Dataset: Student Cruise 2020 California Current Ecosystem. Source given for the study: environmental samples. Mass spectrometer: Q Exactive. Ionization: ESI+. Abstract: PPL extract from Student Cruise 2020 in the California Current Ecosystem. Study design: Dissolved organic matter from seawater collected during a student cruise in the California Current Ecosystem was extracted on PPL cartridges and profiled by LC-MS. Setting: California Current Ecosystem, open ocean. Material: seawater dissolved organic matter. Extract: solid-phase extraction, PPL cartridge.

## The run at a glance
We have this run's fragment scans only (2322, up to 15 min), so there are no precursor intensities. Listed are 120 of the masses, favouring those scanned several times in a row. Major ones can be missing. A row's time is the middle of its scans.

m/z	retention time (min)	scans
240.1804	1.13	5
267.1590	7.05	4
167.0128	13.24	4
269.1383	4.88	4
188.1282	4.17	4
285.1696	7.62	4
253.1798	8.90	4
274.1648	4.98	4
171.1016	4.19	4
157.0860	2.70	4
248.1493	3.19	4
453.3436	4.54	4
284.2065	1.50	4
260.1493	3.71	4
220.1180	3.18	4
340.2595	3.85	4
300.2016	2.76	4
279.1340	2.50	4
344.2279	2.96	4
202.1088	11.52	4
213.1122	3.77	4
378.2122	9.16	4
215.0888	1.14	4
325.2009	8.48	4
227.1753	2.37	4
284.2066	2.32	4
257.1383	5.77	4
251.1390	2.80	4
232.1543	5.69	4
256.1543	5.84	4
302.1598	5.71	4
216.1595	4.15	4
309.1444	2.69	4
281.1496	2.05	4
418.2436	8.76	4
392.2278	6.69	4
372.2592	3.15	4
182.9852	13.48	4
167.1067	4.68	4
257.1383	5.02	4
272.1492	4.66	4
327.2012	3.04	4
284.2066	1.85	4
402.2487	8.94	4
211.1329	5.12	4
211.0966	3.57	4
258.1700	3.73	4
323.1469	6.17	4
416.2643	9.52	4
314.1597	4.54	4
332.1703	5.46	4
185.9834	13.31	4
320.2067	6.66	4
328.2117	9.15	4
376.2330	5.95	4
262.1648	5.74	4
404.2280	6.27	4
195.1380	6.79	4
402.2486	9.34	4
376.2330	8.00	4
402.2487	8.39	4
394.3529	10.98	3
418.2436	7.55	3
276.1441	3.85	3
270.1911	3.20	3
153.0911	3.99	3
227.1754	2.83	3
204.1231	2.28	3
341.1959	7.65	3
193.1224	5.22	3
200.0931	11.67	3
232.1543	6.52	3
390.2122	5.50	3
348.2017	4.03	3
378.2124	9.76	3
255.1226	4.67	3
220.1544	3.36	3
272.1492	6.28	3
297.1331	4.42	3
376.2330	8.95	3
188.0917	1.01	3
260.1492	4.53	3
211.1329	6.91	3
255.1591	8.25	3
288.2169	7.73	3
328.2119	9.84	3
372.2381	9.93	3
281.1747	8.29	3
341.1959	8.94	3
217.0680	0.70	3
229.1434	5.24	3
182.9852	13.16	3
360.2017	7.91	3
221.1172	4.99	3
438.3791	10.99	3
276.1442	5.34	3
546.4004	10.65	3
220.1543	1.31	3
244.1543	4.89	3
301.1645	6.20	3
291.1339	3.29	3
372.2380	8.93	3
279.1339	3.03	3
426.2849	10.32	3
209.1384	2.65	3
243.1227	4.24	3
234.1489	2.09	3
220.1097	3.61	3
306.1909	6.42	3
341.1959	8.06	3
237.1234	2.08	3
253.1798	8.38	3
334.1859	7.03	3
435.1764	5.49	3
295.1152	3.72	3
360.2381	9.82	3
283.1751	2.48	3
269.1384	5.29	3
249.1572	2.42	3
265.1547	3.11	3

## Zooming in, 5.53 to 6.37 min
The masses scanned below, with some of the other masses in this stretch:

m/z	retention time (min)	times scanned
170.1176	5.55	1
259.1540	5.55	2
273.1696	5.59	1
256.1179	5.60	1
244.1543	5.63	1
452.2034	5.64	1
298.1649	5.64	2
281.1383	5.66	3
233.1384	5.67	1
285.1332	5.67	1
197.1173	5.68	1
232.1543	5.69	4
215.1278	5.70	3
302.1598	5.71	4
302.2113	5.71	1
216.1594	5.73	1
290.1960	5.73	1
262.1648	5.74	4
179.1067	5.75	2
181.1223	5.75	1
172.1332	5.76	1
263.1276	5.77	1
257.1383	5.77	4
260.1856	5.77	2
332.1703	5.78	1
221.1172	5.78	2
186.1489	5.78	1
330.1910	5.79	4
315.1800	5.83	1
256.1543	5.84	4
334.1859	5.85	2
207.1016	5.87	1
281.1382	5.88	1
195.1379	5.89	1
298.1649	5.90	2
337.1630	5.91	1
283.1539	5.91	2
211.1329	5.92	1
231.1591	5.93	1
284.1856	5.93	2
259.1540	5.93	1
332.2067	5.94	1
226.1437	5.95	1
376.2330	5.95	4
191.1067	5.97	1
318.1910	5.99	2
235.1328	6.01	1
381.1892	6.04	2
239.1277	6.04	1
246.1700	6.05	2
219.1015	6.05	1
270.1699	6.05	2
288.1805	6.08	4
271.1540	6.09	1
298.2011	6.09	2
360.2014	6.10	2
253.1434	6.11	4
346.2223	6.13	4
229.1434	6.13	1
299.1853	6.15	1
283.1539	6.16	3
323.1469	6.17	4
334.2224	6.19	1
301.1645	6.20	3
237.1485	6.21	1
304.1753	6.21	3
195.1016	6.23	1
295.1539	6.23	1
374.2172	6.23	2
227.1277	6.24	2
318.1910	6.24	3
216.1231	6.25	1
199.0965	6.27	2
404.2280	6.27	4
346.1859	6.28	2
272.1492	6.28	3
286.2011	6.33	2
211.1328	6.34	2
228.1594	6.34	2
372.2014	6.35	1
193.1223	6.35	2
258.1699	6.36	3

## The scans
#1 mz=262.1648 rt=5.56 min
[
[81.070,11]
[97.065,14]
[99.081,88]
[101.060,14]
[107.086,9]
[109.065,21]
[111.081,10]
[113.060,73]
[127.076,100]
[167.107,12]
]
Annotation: Likely formula C12H20O5 ([M+NH4]+, ion C12H24NO5+). Estimated probability 0.94.
Fragment ions:
  167.107 C10H15O2+
  127.076 C7H11O2+
  113.060 C6H9O2+
  111.081 C7H11O+
  109.065 C7H9O+
  107.086 C8H11+
  101.060 C5H9O2+
  99.081 C6H11O+
  97.065 C6H9O+
  81.070 C6H9+

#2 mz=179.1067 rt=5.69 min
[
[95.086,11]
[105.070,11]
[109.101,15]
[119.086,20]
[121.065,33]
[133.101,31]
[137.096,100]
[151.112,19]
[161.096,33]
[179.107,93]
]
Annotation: Ion formula C11H15O2+; adduct and structure open. Estimated probability 1.00.
Fragment ions:
  179.107 precursor
  161.096 C11H13O+
  151.112 C10H15O+
  133.101 C10H13+
  121.065 C8H9O+
  119.086 C9H11+
  109.101 C8H13+
  105.070 C8H9+
  95.086 C7H11+

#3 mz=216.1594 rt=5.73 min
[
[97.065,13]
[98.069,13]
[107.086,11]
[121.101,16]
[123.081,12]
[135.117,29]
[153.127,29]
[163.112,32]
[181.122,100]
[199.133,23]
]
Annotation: Likely formula C11H18O3 ([M+NH4]+, ion C11H22NO3+). Estimated probability 0.95.
Fragment ions:
  199.133 C11H19O3+
  181.122 C11H17O2+
  163.112 C11H15O+
  153.127 C10H17O+
  135.117 C10H15+
  107.086 C8H11+
  97.065 C6H9O+
Ranked candidates for C11H18O3 [M+NH4]+:
  30% 5-(6-oxoheptyl)oxolan-2-one, CC(=O)CCCCCC1CCC(=O)O1
  12% undecane-2,5,10-trione, CC(=O)CCCCC(=O)CCC(C)=O
  4% CC(=O)CCCCC1OC(=O)CC1C (in silico)
  54% other

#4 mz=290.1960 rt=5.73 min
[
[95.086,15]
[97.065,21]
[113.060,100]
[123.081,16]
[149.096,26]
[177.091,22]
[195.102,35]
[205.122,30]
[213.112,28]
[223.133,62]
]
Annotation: Likely formula C14H24O5 ([M+NH4]+, ion C14H28NO5+). Estimated probability 0.97.
Fragment ions:
  223.133 C13H19O3+
  213.112 C11H17O4+
  205.122 C13H17O2+
  195.102 C11H15O3+
  177.091 C11H13O2+
  149.096 C10H13O+
  113.060 C6H9O2+
  97.065 C6H9O+
  95.086 C7H11+

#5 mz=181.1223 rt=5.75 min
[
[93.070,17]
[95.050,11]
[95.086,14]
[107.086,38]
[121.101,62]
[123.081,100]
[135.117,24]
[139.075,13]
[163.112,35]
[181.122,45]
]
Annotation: Elutes with scan 3, and the two masses fit one molecule, C11H18O3, as [M+NH4]+ there and [M+H-H2O]+ here. The ion is then C11H17O2+.
Fragment ions:
  181.122 precursor
  163.112 C11H15O+
  139.075 C8H11O2+
  135.117 C10H15+
  107.086 C8H11+
  95.086 C7H11+
  95.050 C6H7O+
  93.070 C7H9+

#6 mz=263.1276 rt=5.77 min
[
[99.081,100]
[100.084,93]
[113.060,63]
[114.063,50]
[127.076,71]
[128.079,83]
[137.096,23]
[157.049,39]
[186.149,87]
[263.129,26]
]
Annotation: Ion formula C15H19O4+; adduct and structure open. Estimated probability 0.99.
Fragment ions:
  263.129 precursor
  157.049 C7H9O4+
  127.076 C7H11O2+
  113.060 C6H9O2+
  99.081 C6H11O+

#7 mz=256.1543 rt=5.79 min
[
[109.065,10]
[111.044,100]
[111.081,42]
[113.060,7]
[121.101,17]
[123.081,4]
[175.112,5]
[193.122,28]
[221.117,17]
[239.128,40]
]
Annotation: Likely formula C13H18O4 ([M+NH4]+, ion C13H22NO4+). Estimated probability 0.98.
Fragment ions:
  239.128 C13H19O4+
  221.117 C13H17O3+
  193.122 C12H17O2+
  175.112 C12H15O+
  113.060 C6H9O2+
  111.081 C7H11O+
  111.044 C6H7O2+
  109.065 C7H9O+

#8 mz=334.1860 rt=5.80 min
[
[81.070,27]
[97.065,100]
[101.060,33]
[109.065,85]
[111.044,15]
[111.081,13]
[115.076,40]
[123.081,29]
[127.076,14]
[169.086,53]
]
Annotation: Likely formula C15H24O7 ([M+NH4]+, ion C15H28NO7+). Estimated probability 0.90.
Fragment ions:
  169.086 C9H13O3+
  127.076 C7H11O2+
  115.076 C6H11O2+
  111.081 C7H11O+
  111.044 C6H7O2+
  109.065 C7H9O+
  101.060 C5H9O2+
  97.065 C6H9O+
  81.070 C6H9+

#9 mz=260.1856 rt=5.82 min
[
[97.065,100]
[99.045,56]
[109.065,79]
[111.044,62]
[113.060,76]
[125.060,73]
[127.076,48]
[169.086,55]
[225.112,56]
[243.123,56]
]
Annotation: Likely formula C13H22O4 ([M+NH4]+, ion C13H26NO4+). Estimated probability 0.83.
Fragment ions:
  127.076 C7H11O2+
  125.060 C7H9O2+
  113.060 C6H9O2+
  111.044 C6H7O2+
  109.065 C7H9O+
  99.045 C5H7O2+
  97.065 C6H9O+

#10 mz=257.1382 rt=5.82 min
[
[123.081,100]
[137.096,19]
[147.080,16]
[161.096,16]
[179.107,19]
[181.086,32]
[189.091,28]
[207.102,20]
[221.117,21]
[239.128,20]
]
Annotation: Ion formula C13H21O5+; adduct and structure open. Estimated probability 1.00.
Fragment ions:
  221.117 C13H17O3+
  207.102 C12H15O3+
  189.091 C12H13O2+
  181.086 C10H13O3+
  179.107 C11H15O2+
  161.096 C11H13O+
  147.080 C10H11O+

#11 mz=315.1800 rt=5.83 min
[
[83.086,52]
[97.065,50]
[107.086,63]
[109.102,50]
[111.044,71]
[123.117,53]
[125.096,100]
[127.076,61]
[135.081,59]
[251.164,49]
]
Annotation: Ion formula C16H27O6+; adduct and structure open. Estimated probability 0.97.
Fragment ions:
  251.164 C15H23O3+
  135.081 C9H11O+
  127.076 C7H11O2+
  125.096 C8H13O+
  123.117 C9H15+
  111.044 C6H7O2+
  109.102 C8H13+
  107.086 C8H11+
  97.065 C6H9O+
  83.086 C6H11+

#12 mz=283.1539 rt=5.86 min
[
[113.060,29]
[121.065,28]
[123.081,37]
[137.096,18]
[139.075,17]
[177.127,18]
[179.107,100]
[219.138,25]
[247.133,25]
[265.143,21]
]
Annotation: Likely formula C15H22O5 ([M+H]+, ion C15H23O5+). Estimated probability 0.77.
Fragment ions:
  247.133 C15H19O3+
  219.138 C14H19O2+
  179.107 C11H15O2+
  177.127 C12H17O+
  139.075 C8H11O2+
  121.065 C8H9O+
  113.060 C6H9O2+

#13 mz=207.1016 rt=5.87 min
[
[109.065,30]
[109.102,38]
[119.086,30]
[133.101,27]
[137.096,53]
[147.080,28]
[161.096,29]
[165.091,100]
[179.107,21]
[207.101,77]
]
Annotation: Ion formula C12H15O3+; adduct and structure open. Estimated probability 1.00.
Fragment ions:
  207.101 precursor
  179.107 C11H15O2+
  165.091 C10H13O2+
  161.096 C11H13O+
  147.080 C10H11O+
  133.101 C10H13+
  119.086 C9H11+
  109.102 C8H13+
  109.065 C7H9O+

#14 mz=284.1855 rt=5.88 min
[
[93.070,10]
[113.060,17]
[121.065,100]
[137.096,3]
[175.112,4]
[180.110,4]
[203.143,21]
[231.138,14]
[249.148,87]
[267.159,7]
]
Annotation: Likely formula C15H22O4 ([M+NH4]+, ion C15H26NO4+). Estimated probability 0.99.
Fragment ions:
  249.148 C15H21O3+
  231.138 C15H19O2+
  203.143 C14H19O+
  121.065 C8H9O+
  113.060 C6H9O2+
  93.070 C7H9+

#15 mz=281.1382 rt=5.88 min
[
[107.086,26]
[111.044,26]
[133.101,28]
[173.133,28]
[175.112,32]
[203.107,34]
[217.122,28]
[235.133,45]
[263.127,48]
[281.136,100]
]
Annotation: Mass differences fit CH2O2 to 235.133, CH2O2 + H2O to 217.122. Fragments with one fitting formula: 133.101 C10H13+, 111.044 C6H7O2+, 107.086 C8H11+.

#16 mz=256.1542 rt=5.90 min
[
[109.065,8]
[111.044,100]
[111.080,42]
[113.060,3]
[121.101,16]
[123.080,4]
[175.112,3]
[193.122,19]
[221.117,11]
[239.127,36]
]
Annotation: Likely formula C13H18O4 ([M+NH4]+, ion C13H22NO4+). Estimated probability 0.98.
Fragment ions:
  193.122 C12H17O2+
  111.080 C7H11O+
  111.044 C6H7O2+
  109.065 C7H9O+

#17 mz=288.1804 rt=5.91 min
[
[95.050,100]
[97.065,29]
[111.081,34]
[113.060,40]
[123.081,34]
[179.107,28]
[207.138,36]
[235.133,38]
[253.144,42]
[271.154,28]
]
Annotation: Likely formula C14H22O5 ([M+NH4]+, ion C14H26NO5+). Estimated probability 0.98.
Fragment ions:
  253.144 C14H21O4+
  235.133 C14H19O3+
  207.138 C13H19O2+
  179.107 C11H15O2+
  113.060 C6H9O2+
  111.081 C7H11O+
  97.065 C6H9O+
  95.050 C6H7O+

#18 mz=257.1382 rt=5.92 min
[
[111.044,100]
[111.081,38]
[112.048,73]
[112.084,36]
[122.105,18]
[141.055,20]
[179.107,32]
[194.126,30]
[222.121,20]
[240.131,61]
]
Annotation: Tentative composition C13H21O5+. Estimated probability 0.81.
Fragment ions:
  179.107 C11H15O2+
  141.055 C7H9O3+
  111.081 C7H11O+
  111.044 C6H7O2+
Ranked candidates for C13H20O5 [M+H]+:
  18% 7-(4-hydroxy-2-methoxy-5-oxocyclopenten-1-yl)heptanoic acid, COC1=C(CCCCCCC(=O)O)C(=O)C(O)C1
  5% methyl 7-(3-hydroxy-2,5-dioxocyclopentyl)heptanoate, COC(=O)CCCCCCC1C(=O)CC(O)C1=O
  3% COC(=O)C=C(C)CCC(O)C1(C)CCC(=O)O1
  74% other

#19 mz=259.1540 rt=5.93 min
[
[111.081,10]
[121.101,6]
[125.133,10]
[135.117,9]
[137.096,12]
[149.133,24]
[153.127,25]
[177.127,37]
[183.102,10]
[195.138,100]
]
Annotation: Likely formula C13H22O5 ([M+H]+, ion C13H23O5+). Estimated probability 0.99.
Fragment ions:
  195.138 C12H19O2+
  183.102 C10H15O3+
  177.127 C12H17O+
  153.127 C10H17O+
  149.133 C11H17+
  135.117 C10H15+
  125.133 C9H17+
  111.081 C7H11O+

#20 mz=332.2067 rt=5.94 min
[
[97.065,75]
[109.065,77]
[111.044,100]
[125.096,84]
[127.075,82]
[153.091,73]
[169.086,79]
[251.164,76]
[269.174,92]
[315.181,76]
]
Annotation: Likely formula C16H26O6 ([M+NH4]+, ion C16H30NO6+). Estimated probability 0.95.
Fragment ions:
  315.181 C16H27O6+
  251.164 C15H23O3+
  169.086 C9H13O3+
  153.091 C9H13O2+
  127.075 C7H11O2+
  125.096 C8H13O+
  111.044 C6H7O2+
  109.065 C7H9O+
  97.065 C6H9O+

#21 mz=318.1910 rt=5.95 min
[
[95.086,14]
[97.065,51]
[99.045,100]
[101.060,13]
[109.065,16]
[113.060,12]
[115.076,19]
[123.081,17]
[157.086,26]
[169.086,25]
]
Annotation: Ion formula C15H28NO6+; adduct and structure open. Estimated probability 0.98.
Fragment ions:
  169.086 C9H13O3+
  157.086 C8H13O3+
  115.076 C6H11O2+
  113.060 C6H9O2+
  109.065 C7H9O+
  101.060 C5H9O2+
  99.045 C5H7O2+
  97.065 C6H9O+
  95.086 C7H11+

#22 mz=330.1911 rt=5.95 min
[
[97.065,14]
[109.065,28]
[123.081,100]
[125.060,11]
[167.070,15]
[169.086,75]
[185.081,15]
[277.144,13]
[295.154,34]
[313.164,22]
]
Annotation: Likely formula C16H24O6 ([M+NH4]+, ion C16H28NO6+). Estimated probability 0.98.
Fragment ions:
  277.144 C16H21O4+
  185.081 C9H13O4+
  169.086 C9H13O3+
  167.070 C9H11O3+
  125.060 C7H9O2+
  109.065 C7H9O+
  97.065 C6H9O+

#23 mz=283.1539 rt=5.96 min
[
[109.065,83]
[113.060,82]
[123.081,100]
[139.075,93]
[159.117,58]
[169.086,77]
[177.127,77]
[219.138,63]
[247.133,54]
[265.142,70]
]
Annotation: Ion formula C15H23O5+; adduct and structure open. Estimated probability 1.00.
Fragment ions:
  247.133 C15H19O3+
  219.138 C14H19O2+
  177.127 C12H17O+
  169.086 C9H13O3+
  159.117 C12H15+
  139.075 C8H11O2+
  113.060 C6H9O2+
  109.065 C7H9O+

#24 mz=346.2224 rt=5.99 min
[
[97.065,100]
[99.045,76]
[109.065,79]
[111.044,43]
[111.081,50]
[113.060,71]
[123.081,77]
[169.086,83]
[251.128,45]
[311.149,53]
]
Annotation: Likely formula C17H28O6 ([M+NH4]+, ion C17H32NO6+). This scan alone may not settle the call. Estimated probability 0.81.
Fragment ions:
  251.128 C14H19O4+
  169.086 C9H13O3+
  113.060 C6H9O2+
  111.081 C7H11O+
  111.044 C6H7O2+
  109.065 C7H9O+
  99.045 C5H7O2+
  97.065 C6H9O+

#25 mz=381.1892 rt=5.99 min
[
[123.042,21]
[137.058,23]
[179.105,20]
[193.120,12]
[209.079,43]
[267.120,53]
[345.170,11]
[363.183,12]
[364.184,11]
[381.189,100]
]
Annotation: Likely formula C18H30O7 ([M+Na]+, ion C18H30NaO7+). This ion alone may not settle the call. Estimated probability 0.86.
Fragment ions:
  381.189 precursor
  267.120 C12H20NaO5+
  209.079 C9H14NaO4+
  193.120 C10H18NaO2+
  179.105 C9H16NaO2+
  137.058 C6H10NaO2+
  123.042 C5H8NaO2+

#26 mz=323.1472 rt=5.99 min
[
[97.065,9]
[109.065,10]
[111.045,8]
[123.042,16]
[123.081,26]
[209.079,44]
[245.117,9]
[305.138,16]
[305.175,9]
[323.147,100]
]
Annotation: Tentative composition C15H24NaO6+. This scan alone may not settle the call. Estimated probability 0.56.
Fragment ions:
  323.147 precursor
  245.117 C15H17O3+
  209.079 C9H14NaO4+
  123.042 C5H8NaO2+
  111.045 C6H7O2+
  109.065 C7H9O+
  97.065 C6H9O+

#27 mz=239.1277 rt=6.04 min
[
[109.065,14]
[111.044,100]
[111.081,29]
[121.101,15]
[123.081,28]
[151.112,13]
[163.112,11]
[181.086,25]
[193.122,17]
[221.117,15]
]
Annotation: Likely formula C13H18O4 ([M+H]+, ion C13H19O4+). Estimated probability 0.80.
Fragment ions:
  221.117 C13H17O3+
  193.122 C12H17O2+
  181.086 C10H13O3+
  163.112 C11H15O+
  151.112 C10H15O+
  111.081 C7H11O+
  111.044 C6H7O2+
  109.065 C7H9O+

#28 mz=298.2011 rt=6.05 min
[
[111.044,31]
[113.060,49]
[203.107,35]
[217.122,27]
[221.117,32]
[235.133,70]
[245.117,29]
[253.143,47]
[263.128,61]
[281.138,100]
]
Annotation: Mass differences fit C2H7N to 253.143. Fragments with one fitting formula: 113.060 C6H9O2+, 111.044 C6H7O2+.

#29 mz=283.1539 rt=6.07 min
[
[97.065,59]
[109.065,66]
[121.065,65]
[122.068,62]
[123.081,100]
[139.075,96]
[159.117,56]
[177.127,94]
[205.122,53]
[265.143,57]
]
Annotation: Likely formula C15H22O5 ([M+H]+, ion C15H23O5+). Estimated probability 0.79.
Fragment ions:
  265.143 C15H21O4+
  205.122 C13H17O2+
  177.127 C12H17O+
  159.117 C12H15+
  139.075 C8H11O2+
  121.065 C8H9O+
  109.065 C7H9O+
  97.065 C6H9O+
Ranked candidates for C15H22O5 [M+H]+:
  36% artemisinin, CC1CCC2C(C)C(=O)OC3OC4(C)CCC1C32OO4
  11% CC1CCC2CC(=O)OC3(C)OC4(C)CCC1C23OO4
  10% CC1CCC2C(C)C(=O)OC3OC4CC1C32OC4(C)O
  43% other

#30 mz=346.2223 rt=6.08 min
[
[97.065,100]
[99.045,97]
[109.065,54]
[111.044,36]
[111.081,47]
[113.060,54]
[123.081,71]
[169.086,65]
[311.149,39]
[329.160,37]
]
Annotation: Ranked ion formulas (unconfirmed): C17H32NO6+, score 0.72. Assuming C17H32NO6+: peaks explained: 169.086 C9H13O3+, 113.060 C6H9O2+, 111.081 C7H11O+, 111.044 C6H7O2+, 109.065 C7H9O+, 99.045 C5H7O2+, 97.065 C6H9O+.

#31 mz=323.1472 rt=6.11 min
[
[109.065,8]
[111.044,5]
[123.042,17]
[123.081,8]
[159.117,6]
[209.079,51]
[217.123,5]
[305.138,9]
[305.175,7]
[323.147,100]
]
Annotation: Likely formula C15H24O6 ([M+Na]+, ion C15H24NaO6+). Estimated probability 0.79.
Fragment ions:
  323.147 precursor
  217.123 C14H17O2+
  209.079 C9H14NaO4+
  159.117 C12H15+
  123.042 C5H8NaO2+
  111.044 C6H7O2+
  109.065 C7H9O+

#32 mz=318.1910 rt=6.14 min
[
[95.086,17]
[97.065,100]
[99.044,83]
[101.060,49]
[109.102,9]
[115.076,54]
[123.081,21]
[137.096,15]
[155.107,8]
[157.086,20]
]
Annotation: Likely formula C15H24O6 ([M+NH4]+, ion C15H28NO6+). Estimated probability 0.89.
Fragment ions:
  157.086 C8H13O3+
  155.107 C9H15O2+
  115.076 C6H11O2+
  109.102 C8H13+
  101.060 C5H9O2+
  99.044 C5H7O2+
  97.065 C6H9O+
  95.086 C7H11+
Ranked candidates for C15H24O6 [M+NH4]+:
  11% CC=COC1C(C2COC(C)(C)O2)OC2OC(C)(C)OC21
  89% other

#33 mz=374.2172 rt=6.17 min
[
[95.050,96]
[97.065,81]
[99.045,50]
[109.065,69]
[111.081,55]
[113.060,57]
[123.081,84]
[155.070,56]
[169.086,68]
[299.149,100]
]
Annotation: Likely formula C18H28O7 ([M+NH4]+, ion C18H32NO7+). Estimated probability 0.96.
Fragment ions:
  169.086 C9H13O3+
  155.070 C8H11O3+
  113.060 C6H9O2+
  111.081 C7H11O+
  109.065 C7H9O+
  99.045 C5H7O2+
  97.065 C6H9O+
  95.050 C6H7O+

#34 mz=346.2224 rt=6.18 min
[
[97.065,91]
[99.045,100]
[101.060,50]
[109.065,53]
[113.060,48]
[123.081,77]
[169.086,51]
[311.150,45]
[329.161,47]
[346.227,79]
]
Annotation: Fragments with one fitting formula: 113.060 C6H9O2+, 109.065 C7H9O+, 101.060 C5H9O2+, 99.045 C5H7O2+, 97.065 C6H9O+. Ranked ion formulas (unconfirmed): C17H32NO6+, score 0.38.

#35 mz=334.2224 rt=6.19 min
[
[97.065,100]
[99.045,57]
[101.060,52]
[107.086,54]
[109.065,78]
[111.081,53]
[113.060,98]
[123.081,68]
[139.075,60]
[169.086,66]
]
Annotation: Tentative composition C16H32NO6+. Estimated probability 0.66.
Fragment ions:
  169.086 C9H13O3+
  139.075 C8H11O2+
  113.060 C6H9O2+
  111.081 C7H11O+
  109.065 C7H9O+
  107.086 C8H11+
  101.060 C5H9O2+
  99.045 C5H7O2+
  97.065 C6H9O+

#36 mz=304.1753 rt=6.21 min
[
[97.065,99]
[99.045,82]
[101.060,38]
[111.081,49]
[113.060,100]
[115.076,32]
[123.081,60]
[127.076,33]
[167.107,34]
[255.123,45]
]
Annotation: Likely formula C14H22O6 ([M+NH4]+, ion C14H26NO6+). This scan alone may not settle the call. Estimated probability 0.87.
Fragment ions:
  255.123 C13H19O5+
  167.107 C10H15O2+
  127.076 C7H11O2+
  115.076 C6H11O2+
  113.060 C6H9O2+
  111.081 C7H11O+
  101.060 C5H9O2+
  99.045 C5H7O2+
  97.065 C6H9O+

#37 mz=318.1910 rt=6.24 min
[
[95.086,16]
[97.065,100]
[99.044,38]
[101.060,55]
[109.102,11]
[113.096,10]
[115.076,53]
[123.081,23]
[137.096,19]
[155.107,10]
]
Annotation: Likely formula C15H24O6 ([M+NH4]+, ion C15H28NO6+). Estimated probability 0.88.
Fragment ions:
  155.107 C9H15O2+
  115.076 C6H11O2+
  113.096 C7H13O+
  109.102 C8H13+
  101.060 C5H9O2+
  99.044 C5H7O2+
  97.065 C6H9O+
  95.086 C7H11+
Ranked candidates for C15H24O6 [M+NH4]+:
  11% CC=COC1C(C2COC(C)(C)O2)OC2OC(C)(C)OC21
  89% other

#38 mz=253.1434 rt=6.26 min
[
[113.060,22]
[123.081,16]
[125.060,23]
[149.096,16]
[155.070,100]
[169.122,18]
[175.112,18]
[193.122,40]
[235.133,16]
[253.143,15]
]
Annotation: Likely formula C14H20O4 ([M+H]+, ion C14H21O4+). Estimated probability 0.76.
Fragment ions:
  253.143 precursor
  235.133 C14H19O3+
  193.122 C12H17O2+
  175.112 C12H15O+
  169.122 C10H17O2+
  155.070 C8H11O3+
  149.096 C10H13O+
  125.060 C7H9O2+
  113.060 C6H9O2+

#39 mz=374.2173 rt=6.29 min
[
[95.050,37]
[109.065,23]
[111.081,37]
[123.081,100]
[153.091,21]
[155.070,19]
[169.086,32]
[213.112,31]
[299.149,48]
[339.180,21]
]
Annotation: Likely formula C18H28O7 ([M+NH4]+, ion C18H32NO7+). Estimated probability 0.97.
Fragment ions:
  213.112 C11H17O4+
  169.086 C9H13O3+
  155.070 C8H11O3+
  153.091 C9H13O2+
  111.081 C7H11O+
  109.065 C7H9O+
  95.050 C6H7O+

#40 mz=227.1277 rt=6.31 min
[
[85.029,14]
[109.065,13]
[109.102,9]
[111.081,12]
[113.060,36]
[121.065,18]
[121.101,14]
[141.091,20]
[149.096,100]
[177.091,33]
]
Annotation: Likely formula C12H18O4 ([M+H]+, ion C12H19O4+). Estimated probability 0.84.
Fragment ions:
  177.091 C11H13O2+
  149.096 C10H13O+
  141.091 C8H13O2+
  121.065 C8H9O+
  113.060 C6H9O2+
  111.081 C7H11O+
  109.102 C8H13+
  109.065 C7H9O+
  85.029 C4H5O2+

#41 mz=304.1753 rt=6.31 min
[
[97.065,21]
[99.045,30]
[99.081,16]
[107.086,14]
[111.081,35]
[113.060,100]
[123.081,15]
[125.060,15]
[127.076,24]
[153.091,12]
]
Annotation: Ion formula C14H26NO6+; adduct and structure open. Estimated probability 0.93.
Fragment ions:
  153.091 C9H13O2+
  127.076 C7H11O2+
  125.060 C7H9O2+
  113.060 C6H9O2+
  111.081 C7H11O+
  107.086 C8H11+
  99.081 C6H11O+
  99.045 C5H7O2+
  97.065 C6H9O+

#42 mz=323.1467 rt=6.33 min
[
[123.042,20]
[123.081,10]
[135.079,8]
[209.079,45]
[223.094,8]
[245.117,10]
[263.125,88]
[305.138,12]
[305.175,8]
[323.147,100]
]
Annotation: Ion formula C15H24NaO6+; adduct and structure open. This ion alone may not settle the call. Estimated probability 0.97.
Fragment ions:
  323.147 precursor
  263.125 C13H20NaO4+
  223.094 C10H16NaO4+
  209.079 C9H14NaO4+
  135.079 C7H12NaO+
  123.042 C5H8NaO2+

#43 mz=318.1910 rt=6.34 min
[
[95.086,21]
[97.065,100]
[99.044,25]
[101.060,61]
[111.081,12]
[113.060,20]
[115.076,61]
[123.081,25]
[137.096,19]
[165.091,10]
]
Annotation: Likely formula C15H24O6 ([M+NH4]+, ion C15H28NO6+). Estimated probability 0.88.
Fragment ions:
  165.091 C10H13O2+
  115.076 C6H11O2+
  113.060 C6H9O2+
  111.081 C7H11O+
  101.060 C5H9O2+
  99.044 C5H7O2+
  97.065 C6H9O+
  95.086 C7H11+
Ranked candidates for C15H24O6 [M+NH4]+:
  11% CC=COC1C(C2COC(C)(C)O2)OC2OC(C)(C)OC21
  89% other

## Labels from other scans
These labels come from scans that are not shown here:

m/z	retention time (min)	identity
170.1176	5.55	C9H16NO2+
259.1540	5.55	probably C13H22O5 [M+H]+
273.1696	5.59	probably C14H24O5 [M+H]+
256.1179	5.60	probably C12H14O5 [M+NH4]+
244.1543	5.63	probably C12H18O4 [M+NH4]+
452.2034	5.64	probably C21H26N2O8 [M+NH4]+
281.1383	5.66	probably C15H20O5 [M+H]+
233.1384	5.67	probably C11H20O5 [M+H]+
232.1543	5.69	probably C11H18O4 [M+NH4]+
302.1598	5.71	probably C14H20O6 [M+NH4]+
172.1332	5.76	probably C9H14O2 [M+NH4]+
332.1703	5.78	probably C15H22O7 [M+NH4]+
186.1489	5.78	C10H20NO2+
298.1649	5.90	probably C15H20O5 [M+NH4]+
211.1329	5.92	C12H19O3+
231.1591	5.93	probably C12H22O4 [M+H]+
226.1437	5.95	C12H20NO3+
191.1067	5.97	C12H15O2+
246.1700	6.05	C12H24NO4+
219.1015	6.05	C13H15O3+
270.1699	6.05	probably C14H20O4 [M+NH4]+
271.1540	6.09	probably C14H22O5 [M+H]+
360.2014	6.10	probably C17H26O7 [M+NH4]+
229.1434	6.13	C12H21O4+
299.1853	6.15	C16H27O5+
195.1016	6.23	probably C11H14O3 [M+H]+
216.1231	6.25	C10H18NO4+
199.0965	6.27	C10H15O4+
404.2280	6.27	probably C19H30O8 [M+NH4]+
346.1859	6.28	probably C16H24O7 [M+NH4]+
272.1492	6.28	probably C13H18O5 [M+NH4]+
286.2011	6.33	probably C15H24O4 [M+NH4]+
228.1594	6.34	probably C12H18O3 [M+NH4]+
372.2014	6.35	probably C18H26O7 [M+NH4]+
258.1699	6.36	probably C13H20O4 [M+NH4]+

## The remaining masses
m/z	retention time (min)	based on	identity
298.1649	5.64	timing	probably [M+NH4]+ of the molecule that gives 281.1383 (C15H20O5)
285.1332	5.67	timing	probably [M+H]+ of the molecule that gives 302.1598 (C14H20O6)
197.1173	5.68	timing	probably [M+H-H2O]+ of the molecule that gives 232.1543 (C11H18O4)
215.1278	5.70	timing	probably [M+H]+ of the molecule that gives 232.1543 (C11H18O4)
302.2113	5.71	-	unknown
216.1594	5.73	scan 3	probably C11H18O3 [M+NH4]+
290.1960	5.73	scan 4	probably C14H24O5 [M+NH4]+
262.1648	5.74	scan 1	probably C12H20O5 [M+NH4]+
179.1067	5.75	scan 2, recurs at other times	C11H15O2+ (perhaps background, or a peak's tail)
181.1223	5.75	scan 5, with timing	probably [M+H-H2O]+ of the molecule that gives 216.1594 (C11H18O3)
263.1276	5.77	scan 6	C15H19O4+
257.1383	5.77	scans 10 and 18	C13H21O5+
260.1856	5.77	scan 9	probably C13H22O4 [M+NH4]+
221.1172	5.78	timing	probably [M+H-H2O]+ of the molecule that gives 256.1543 (C13H18O4)
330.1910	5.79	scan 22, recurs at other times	probably C16H24O6 [M+NH4]+ (perhaps background, or a peak's tail)
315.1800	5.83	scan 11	C16H27O6+
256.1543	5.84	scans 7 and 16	probably C13H18O4 [M+NH4]+
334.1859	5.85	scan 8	probably C15H24O7 [M+NH4]+
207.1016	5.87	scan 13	C12H15O3+
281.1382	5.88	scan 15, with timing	probably [M+H]+ of the molecule that gives 298.1649 (C15H20O5)
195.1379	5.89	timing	probably [M+H-2H2O]+ of the molecule that gives 231.1591 (C12H22O4)
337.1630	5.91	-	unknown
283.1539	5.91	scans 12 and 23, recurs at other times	probably C15H22O5 [M+H]+ (perhaps background, or a peak's tail)
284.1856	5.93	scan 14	probably C15H22O4 [M+NH4]+
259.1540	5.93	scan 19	probably C13H22O5 [M+H]+
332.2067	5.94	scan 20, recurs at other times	probably C16H26O6 [M+NH4]+ (perhaps background, or a peak's tail)
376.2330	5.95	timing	probably [M+NH4]+ of the molecule that gives 381.1892 (C18H30O7)
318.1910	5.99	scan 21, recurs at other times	C15H28NO6+ (perhaps background, or a peak's tail)
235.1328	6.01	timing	probably [M+H-H2O]+ of the molecule that gives 270.1699 (C14H20O4)
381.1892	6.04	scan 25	probably C18H30O7 [M+Na]+
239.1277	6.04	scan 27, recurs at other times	probably C13H18O4 [M+H]+ (perhaps background, or a peak's tail)
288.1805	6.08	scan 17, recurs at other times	probably C14H22O5 [M+NH4]+ (perhaps background, or a peak's tail)
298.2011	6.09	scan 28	unknown
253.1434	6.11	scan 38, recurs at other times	probably C14H20O4 [M+H]+ (perhaps background, or a peak's tail)
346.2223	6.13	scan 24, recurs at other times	probably C17H28O6 [M+NH4]+ (perhaps background, or a peak's tail)
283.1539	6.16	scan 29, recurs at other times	probably C15H22O5 [M+H]+ (perhaps background, or a peak's tail)
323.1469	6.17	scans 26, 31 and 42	probably C15H24O6 [M+Na]+
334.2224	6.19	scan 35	tentatively C16H32NO6+
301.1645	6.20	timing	probably [M+H]+ of the molecule that gives 323.1469 (C15H24O6)
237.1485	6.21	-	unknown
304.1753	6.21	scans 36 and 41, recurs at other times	probably C14H22O6 [M+NH4]+ (perhaps background, or a peak's tail)
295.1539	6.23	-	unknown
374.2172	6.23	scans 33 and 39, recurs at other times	probably C18H28O7 [M+NH4]+ (perhaps background, or a peak's tail)
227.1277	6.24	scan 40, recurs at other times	probably C12H18O4 [M+H]+ (perhaps background, or a peak's tail)
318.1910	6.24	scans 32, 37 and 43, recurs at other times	probably C15H24O6 [M+NH4]+ (perhaps background, or a peak's tail)
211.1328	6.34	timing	probably [M+H]+ of the molecule that gives 228.1594 (C12H18O3)
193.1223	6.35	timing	probably [M+H-H2O]+ of the molecule that gives 228.1594 (C12H18O3)

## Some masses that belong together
- At 5.66 min, 2 masses probably come from one molecule, C15H20O5: 281.1383 [M+H]+ and 298.1649 [M+NH4]+.
- At 5.69 min, 3 masses probably come from one molecule, C11H18O4: 232.1543 [M+NH4]+, 215.1278 [M+H]+ and 197.1173 [M+H-H2O]+.
- At 5.71 min, 2 masses probably come from one molecule, C14H20O6: 302.1598 [M+NH4]+ and 285.1332 [M+H]+.
- At 5.73 min, 2 masses probably come from one molecule, C11H18O3: 216.1594 [M+NH4]+ and 181.1223 [M+H-H2O]+.
- At 5.84 min, 2 masses probably come from one molecule, C13H18O4: 256.1543 [M+NH4]+ and 221.1172 [M+H-H2O]+.
- At 5.90 min, 2 masses probably come from one molecule, C15H20O5: 298.1649 [M+NH4]+ and 281.1382 [M+H]+.
- At 5.93 min, 2 masses probably come from one molecule, C12H22O4: 231.1591 [M+H]+ and 195.1379 [M+H-2H2O]+.
- At 6.04 min, 2 masses probably come from one molecule, C18H30O7: 381.1892 [M+Na]+ and 376.2330 [M+NH4]+.
- At 6.05 min, 2 masses probably come from one molecule, C14H20O4: 270.1699 [M+NH4]+ and 235.1328 [M+H-H2O]+.
- At 6.17 min, 2 masses probably come from one molecule, C15H24O6: 323.1469 [M+Na]+ and 301.1645 [M+H]+.
- At 6.34 min, 3 masses probably come from one molecule, C12H18O3: 228.1594 [M+NH4]+, 211.1328 [M+H]+ and 193.1223 [M+H-H2O]+.